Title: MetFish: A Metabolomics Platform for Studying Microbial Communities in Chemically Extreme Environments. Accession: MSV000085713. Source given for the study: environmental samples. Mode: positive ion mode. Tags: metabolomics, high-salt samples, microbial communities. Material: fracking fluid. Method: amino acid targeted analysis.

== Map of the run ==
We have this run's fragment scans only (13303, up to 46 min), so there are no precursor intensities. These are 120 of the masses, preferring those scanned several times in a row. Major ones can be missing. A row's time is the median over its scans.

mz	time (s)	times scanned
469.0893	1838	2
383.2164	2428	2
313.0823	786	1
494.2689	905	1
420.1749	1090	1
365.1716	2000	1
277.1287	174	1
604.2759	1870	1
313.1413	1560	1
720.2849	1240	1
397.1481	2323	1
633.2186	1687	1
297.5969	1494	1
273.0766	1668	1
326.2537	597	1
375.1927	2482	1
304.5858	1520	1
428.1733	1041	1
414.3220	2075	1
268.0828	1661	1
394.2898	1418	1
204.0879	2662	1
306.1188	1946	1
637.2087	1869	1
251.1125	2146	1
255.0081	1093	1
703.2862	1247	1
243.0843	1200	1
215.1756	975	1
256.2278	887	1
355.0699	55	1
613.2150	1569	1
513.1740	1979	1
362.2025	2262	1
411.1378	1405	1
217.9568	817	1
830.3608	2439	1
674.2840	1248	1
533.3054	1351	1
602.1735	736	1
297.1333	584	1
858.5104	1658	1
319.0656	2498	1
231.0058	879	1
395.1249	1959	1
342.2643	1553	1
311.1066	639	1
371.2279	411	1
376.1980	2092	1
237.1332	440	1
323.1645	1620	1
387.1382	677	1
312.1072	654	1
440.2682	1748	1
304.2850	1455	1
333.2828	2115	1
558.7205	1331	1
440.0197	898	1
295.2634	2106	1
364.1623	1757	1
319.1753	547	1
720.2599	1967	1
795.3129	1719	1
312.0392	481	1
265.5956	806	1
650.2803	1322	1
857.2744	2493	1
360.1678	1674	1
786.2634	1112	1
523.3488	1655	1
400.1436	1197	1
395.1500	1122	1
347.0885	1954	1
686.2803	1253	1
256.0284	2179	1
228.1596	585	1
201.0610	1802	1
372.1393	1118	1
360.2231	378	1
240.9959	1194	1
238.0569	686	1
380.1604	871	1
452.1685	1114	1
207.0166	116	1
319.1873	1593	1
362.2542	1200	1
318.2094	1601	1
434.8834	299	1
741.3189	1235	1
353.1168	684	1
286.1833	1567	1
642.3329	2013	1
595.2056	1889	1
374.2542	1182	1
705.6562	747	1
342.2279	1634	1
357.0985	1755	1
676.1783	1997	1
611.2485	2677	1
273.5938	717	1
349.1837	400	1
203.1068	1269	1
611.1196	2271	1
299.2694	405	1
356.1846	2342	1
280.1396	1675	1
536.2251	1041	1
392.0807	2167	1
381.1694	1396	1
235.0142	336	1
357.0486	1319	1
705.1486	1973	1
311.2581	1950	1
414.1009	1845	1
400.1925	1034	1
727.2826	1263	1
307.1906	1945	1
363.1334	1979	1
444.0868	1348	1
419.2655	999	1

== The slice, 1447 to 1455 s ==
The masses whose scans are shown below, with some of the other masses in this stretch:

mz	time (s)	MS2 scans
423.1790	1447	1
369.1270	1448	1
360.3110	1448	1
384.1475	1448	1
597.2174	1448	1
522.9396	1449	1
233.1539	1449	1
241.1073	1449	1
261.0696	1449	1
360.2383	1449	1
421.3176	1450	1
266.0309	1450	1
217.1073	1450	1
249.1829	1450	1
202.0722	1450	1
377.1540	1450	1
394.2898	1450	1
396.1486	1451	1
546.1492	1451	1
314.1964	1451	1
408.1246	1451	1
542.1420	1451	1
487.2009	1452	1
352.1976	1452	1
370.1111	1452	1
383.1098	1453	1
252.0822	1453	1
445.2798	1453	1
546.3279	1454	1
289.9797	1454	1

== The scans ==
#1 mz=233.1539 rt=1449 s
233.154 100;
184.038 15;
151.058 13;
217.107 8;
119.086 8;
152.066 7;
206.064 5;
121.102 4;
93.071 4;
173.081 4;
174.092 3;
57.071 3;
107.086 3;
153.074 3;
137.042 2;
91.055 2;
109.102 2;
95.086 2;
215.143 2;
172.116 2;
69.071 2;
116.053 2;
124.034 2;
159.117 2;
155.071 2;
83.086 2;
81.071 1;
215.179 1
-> Composition C15H21O2+; not identified further.

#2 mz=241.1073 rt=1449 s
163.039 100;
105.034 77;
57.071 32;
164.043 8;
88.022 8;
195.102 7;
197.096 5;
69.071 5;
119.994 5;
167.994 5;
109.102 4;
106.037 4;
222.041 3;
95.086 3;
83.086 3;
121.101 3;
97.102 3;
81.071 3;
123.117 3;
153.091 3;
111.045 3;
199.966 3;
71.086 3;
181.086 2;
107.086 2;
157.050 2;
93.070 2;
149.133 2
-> Tentative composition C12H17O5+. Confidence 0.87.
Peak assignments: m/z 57.071 C4H9+ | m/z 69.071 C5H9+ | m/z 105.034 C7H5O+ | m/z 109.102 C8H13+ | m/z 163.039 C9H7O3+ | m/z 195.102 C11H15O3+

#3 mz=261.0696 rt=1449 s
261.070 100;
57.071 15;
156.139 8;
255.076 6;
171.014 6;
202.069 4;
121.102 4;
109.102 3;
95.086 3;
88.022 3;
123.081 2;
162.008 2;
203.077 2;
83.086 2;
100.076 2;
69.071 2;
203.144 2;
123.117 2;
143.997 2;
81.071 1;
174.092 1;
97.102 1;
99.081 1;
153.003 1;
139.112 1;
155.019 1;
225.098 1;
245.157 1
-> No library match. No formula scored well. Fragments with one fitting formula: 123.081 C8H11O+, 95.086 C7H11+, 81.071 C6H9+, 69.071 C5H9+, 57.071 C4H9+.

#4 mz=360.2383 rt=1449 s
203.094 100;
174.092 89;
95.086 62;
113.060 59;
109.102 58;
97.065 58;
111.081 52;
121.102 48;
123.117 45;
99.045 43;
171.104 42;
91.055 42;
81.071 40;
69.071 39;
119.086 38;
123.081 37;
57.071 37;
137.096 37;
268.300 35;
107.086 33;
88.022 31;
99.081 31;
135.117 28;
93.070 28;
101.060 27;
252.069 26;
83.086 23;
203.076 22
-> Tentative composition C18H34NO6+. Confidence 0.84.
Peak assignments: m/z 57.071 C4H9+ | m/z 69.071 C5H9+ | m/z 81.071 C6H9+ | m/z 83.086 C6H11+ | m/z 91.055 C7H7+ | m/z 93.070 C7H9+ | m/z 95.086 C7H11+ | m/z 97.065 C6H9O+ | m/z 99.045 C5H7O2+ | m/z 99.081 C6H11O+ | m/z 101.060 C5H9O2+ | m/z 107.086 C8H11+ | m/z 109.102 C8H13+ | m/z 111.081 C7H11O+ | m/z 113.060 C6H9O2+ | m/z 119.086 C9H11+ | m/z 121.102 C9H13+ | m/z 123.081 C8H11O+ | m/z 123.117 C9H15+ | m/z 135.117 C10H15+ | m/z 137.096 C9H13O+

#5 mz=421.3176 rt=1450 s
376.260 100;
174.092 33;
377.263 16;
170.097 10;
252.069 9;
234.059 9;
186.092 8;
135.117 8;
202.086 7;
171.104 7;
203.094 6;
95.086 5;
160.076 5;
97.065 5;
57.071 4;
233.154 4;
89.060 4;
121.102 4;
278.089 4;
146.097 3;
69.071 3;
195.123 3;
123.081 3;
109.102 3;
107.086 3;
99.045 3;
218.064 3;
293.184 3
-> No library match. Tentative formulas, best first: C23H41N4O3+ 0.29. Losses from the precursor: C2H7N to 376.260. Fragments with one fitting formula: 135.117 C10H15+, 95.086 C7H11+.

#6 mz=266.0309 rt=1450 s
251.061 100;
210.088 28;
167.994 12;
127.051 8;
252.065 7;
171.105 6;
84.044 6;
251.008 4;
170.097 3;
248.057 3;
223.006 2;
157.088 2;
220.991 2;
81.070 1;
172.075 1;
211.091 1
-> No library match. No formula scored well. Fragments with one fitting formula: 84.044 C4H6NO+.

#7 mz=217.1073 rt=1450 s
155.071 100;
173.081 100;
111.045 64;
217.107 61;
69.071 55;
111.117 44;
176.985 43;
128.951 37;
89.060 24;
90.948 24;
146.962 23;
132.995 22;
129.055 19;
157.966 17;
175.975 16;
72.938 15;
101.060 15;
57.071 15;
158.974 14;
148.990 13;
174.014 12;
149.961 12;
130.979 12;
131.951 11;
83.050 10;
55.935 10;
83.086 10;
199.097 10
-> Likely formula C10H16O5 ([M+H]+, ion C10H17O5+). Confidence 0.83.
Peak assignments: m/z 57.071 C4H9+ | m/z 69.071 C5H9+ | m/z 83.050 C5H7O+ | m/z 83.086 C6H11+ | m/z 89.060 C4H9O2+ | m/z 101.060 C5H9O2+ | m/z 111.045 C6H7O2+ | m/z 111.117 C8H15+ | m/z 129.055 C6H9O3+ | m/z 155.071 C8H11O3+ | m/z 173.081 C8H13O4+ | m/z 199.097 C10H15O4+ | m/z 217.107 C10H17O5+ (precursor)

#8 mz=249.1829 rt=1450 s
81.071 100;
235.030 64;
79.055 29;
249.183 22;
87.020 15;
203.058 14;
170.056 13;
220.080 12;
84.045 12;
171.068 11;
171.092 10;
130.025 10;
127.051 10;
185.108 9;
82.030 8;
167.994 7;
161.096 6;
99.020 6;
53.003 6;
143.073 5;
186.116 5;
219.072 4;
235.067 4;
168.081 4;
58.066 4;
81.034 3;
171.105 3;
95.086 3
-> Composition C14H26NaO2+; not identified further. Another ion of the same compound would help confirm this.

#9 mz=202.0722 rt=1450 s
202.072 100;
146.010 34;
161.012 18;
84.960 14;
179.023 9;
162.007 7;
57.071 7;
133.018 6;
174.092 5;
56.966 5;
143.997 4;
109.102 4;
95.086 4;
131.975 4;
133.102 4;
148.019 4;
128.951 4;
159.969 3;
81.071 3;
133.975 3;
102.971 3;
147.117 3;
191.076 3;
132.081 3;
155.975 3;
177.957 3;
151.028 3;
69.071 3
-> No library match. No formula scored well. Losses from the precursor: C4H8 to 146.010. Fragments with one fitting formula: 132.081 C9H10N+, 69.071 C5H9+, 57.071 C4H9+.

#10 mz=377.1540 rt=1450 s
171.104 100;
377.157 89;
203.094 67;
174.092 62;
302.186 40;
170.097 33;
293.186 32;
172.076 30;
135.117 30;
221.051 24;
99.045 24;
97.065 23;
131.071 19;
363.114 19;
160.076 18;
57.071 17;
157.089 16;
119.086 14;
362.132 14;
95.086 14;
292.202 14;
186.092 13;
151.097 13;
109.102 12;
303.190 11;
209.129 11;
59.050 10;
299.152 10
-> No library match. Tentative formulas, best first: C19H25N2O4S+ 0.27. Fragments with one fitting formula: 135.117 C10H15+, 131.071 C6H11O3+, 119.086 C9H11+, 109.102 C8H13+, 99.045 C5H7O2+, 97.065 C6H9O+, 95.086 C7H11+, 59.050 C3H7O+, 57.071 C4H9+.

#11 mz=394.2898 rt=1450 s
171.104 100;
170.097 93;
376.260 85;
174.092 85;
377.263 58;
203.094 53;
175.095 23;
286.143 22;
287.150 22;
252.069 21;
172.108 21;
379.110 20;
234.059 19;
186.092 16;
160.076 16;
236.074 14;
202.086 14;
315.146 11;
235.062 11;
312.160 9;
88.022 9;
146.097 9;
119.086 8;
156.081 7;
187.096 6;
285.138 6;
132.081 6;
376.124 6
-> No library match. No formula scored well. Losses from the precursor: NH3 to 377.263. Fragments with one fitting formula: 156.081 C11H10N+, 146.097 C10H12N+, 132.081 C9H10N+, 119.086 C9H11+.

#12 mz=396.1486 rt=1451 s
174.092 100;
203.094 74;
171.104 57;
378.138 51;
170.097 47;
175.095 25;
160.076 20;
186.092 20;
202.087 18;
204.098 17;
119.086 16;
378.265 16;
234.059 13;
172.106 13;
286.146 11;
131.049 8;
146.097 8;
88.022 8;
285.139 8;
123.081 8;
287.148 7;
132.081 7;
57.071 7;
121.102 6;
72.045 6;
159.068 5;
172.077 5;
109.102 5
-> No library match. Tentative formulas, best first: C19H26NO6S+ 0.45. Losses from the precursor: H2O to 378.138. Fragments with one fitting formula: 146.097 C10H12N+, 132.081 C9H10N+, 121.102 C9H13+, 119.086 C9H11+, 72.045 C3H6NO+, 57.071 C4H9+.

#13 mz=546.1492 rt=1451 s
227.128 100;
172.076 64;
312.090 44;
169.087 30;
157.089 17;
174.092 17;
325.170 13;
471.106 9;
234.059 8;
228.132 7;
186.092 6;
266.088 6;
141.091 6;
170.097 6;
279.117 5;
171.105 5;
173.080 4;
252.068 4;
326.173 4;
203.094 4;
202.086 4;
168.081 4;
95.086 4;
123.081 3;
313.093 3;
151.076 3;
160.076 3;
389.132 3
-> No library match. No formula scored well. Fragments with one fitting formula: 169.087 C9H13O3+.

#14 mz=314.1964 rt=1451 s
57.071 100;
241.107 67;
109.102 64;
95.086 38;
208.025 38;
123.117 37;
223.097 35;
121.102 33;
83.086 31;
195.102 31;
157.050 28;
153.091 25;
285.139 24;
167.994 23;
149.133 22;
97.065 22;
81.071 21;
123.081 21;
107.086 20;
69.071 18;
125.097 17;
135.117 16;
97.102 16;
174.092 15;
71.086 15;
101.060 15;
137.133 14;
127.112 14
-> Tentative composition C16H28NO5+. Confidence 0.80.
Peak assignments: m/z 57.071 C4H9+ | m/z 69.071 C5H9+ | m/z 71.086 C5H11+ | m/z 81.071 C6H9+ | m/z 83.086 C6H11+ | m/z 95.086 C7H11+ | m/z 97.065 C6H9O+ | m/z 97.102 C7H13+ | m/z 101.060 C5H9O2+ | m/z 107.086 C8H11+ | m/z 109.102 C8H13+ | m/z 121.102 C9H13+ | m/z 123.081 C8H11O+ | m/z 123.117 C9H15+ | m/z 125.097 C8H13O+ | m/z 127.112 C8H15O+ | m/z 135.117 C10H15+ | m/z 137.133 C10H17+ | m/z 149.133 C11H17+ | m/z 153.091 C9H13O2+ | m/z 157.050 C7H9O4+ | m/z 195.102 C11H15O3+ | m/z 241.107 C12H17O5+

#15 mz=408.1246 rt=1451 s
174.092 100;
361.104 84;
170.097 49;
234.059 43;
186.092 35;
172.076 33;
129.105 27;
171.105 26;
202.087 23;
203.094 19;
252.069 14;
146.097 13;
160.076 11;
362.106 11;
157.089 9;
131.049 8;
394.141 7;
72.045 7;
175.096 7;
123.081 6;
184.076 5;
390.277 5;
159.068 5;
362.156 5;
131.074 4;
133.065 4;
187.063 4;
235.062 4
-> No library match. No formula scored well. Fragments with one fitting formula: 146.097 C10H12N+, 123.081 C8H11O+, 72.045 C3H6NO+.

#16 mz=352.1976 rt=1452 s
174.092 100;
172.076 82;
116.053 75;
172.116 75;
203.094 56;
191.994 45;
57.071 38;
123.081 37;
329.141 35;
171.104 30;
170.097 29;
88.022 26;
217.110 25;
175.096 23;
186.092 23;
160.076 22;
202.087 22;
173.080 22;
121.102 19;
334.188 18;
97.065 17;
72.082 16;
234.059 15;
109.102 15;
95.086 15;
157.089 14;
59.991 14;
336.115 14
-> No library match. No formula scored well. Losses from the precursor: H2O to 334.188. Fragments with one fitting formula: 123.081 C8H11O+, 121.102 C9H13+, 109.102 C8H13+, 97.065 C6H9O+, 95.086 C7H11+, 72.082 C4H10N+, 57.071 C4H9+.

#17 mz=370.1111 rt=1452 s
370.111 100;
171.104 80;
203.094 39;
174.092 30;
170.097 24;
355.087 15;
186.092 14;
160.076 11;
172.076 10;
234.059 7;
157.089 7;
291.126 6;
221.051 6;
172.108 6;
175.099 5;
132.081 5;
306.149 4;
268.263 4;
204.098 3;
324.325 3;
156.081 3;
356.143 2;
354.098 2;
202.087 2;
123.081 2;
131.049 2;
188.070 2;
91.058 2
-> Tentatively (4-acetylphenyl) 5-(dimethylamino)naphthalene-1-sulfonate, CC(=O)c1ccc(OS(=O)(=O)c2cccc3c(N(C)C)cccc23)cc1 or a related isomer (C20H19NO4S, [M+H]+). Confidence 0.52. Likely class: Naphthalenes.
Chance of each structure for C20H19NO4S [M+H]+: 0.39 (4-acetylphenyl) 5-(dimethylamino)naphthalene-1-sulfonate, CC(=O)c1ccc(OS(=O)(=O)c2cccc3c(N(C)C)cccc23)cc1 | 0.03 CC(=O)c1cccc(OS(=O)(=O)c2cccc3c(N(C)C)cccc23)c1 (in silico) | 0.58 none of these
Peak assignments: m/z 132.081 C9H10N+ | m/z 160.076 C10H10NO+ | m/z 172.076 C11H10NO+ | m/z 186.092 C12H12NO+ | m/z 203.094 C12H13NO2+• | m/z 234.059 C12H12NO2S+ | m/z 306.149 C20H20NO2+ | m/z 370.111 C20H20NO4S+ (precursor)

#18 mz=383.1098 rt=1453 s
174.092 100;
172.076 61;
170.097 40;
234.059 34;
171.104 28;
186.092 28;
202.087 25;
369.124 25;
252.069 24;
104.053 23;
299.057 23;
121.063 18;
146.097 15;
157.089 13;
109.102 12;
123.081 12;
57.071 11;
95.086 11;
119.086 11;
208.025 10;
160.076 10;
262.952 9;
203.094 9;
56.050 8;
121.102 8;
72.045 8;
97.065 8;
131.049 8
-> [M+H]+ of C17H22N2O4S2; best candidate, uncertain: CSCCC(NS(=O)(=O)c1cccc2c(N(C)C)cccc12)C(=O)O. Confidence 0.51.
Chance of each structure for C17H22N2O4S2 [M+H]+: 0.51 CSCCC(NS(=O)(=O)c1cccc2c(N(C)C)cccc12)C(=O)O | 0.49 none of these
Peak assignments: m/z 56.050 C3H6N+ | m/z 57.071 C4H9+ | m/z 72.045 C3H6NO+ | m/z 95.086 C7H11+ | m/z 97.065 C6H9O+ | m/z 104.053 C4H10NS+ | m/z 109.102 C8H13+ | m/z 119.086 C9H11+ | m/z 121.102 C9H13+ | m/z 123.081 C8H11O+ | m/z 131.049 C9H7O+ | m/z 146.097 C10H12N+ | m/z 157.089 C11H11N+• | m/z 160.076 C10H10NO+ | m/z 172.076 C11H10NO+ | m/z 186.092 C12H12NO+ | m/z 202.087 C12H12NO2+ | m/z 203.094 C10H19S2+ | m/z 208.025 C10H10NS2+ | m/z 234.059 C12H12NO2S+ | m/z 252.069 C12H14NO3S+

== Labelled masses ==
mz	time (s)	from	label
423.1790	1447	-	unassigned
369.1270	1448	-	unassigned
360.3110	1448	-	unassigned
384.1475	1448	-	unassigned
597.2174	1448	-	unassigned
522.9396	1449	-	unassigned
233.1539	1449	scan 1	probably C15H21O2+
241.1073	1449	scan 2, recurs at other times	tentatively C12H17O5+ (perhaps background, or a peak's tail)
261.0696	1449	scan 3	unassigned
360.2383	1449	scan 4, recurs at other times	tentatively C18H34NO6+ (perhaps background, or a peak's tail)
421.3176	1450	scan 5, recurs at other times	unassigned (perhaps background, or a peak's tail)
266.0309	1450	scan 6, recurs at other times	unassigned (perhaps background, or a peak's tail)
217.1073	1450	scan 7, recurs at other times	probably C10H16O5 [M+H]+ (perhaps background, or a peak's tail)
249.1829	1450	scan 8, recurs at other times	probably C14H26NaO2+ (perhaps background, or a peak's tail)
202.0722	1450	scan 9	unassigned
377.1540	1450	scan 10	unassigned
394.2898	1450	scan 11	unassigned
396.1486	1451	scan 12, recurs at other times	unassigned (perhaps background, or a peak's tail)
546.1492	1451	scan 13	unassigned
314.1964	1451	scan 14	tentatively C16H28NO5+
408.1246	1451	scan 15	unassigned
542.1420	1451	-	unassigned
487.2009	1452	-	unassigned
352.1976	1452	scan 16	unassigned
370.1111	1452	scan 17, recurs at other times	tentatively (4-acetylphenyl) 5-(dimethylamino)naphthalene-1-sulfonate or an isomer, C20H19NO4S [M+H]+ (perhaps background, or a peak's tail)
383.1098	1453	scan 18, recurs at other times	tentatively CSCCC(NS(=O)(=O)c1cccc2c(N(C)C)cccc12)C(=O)O, C17H22N2O4S2 [M+H]+ (perhaps background, or a peak's tail)
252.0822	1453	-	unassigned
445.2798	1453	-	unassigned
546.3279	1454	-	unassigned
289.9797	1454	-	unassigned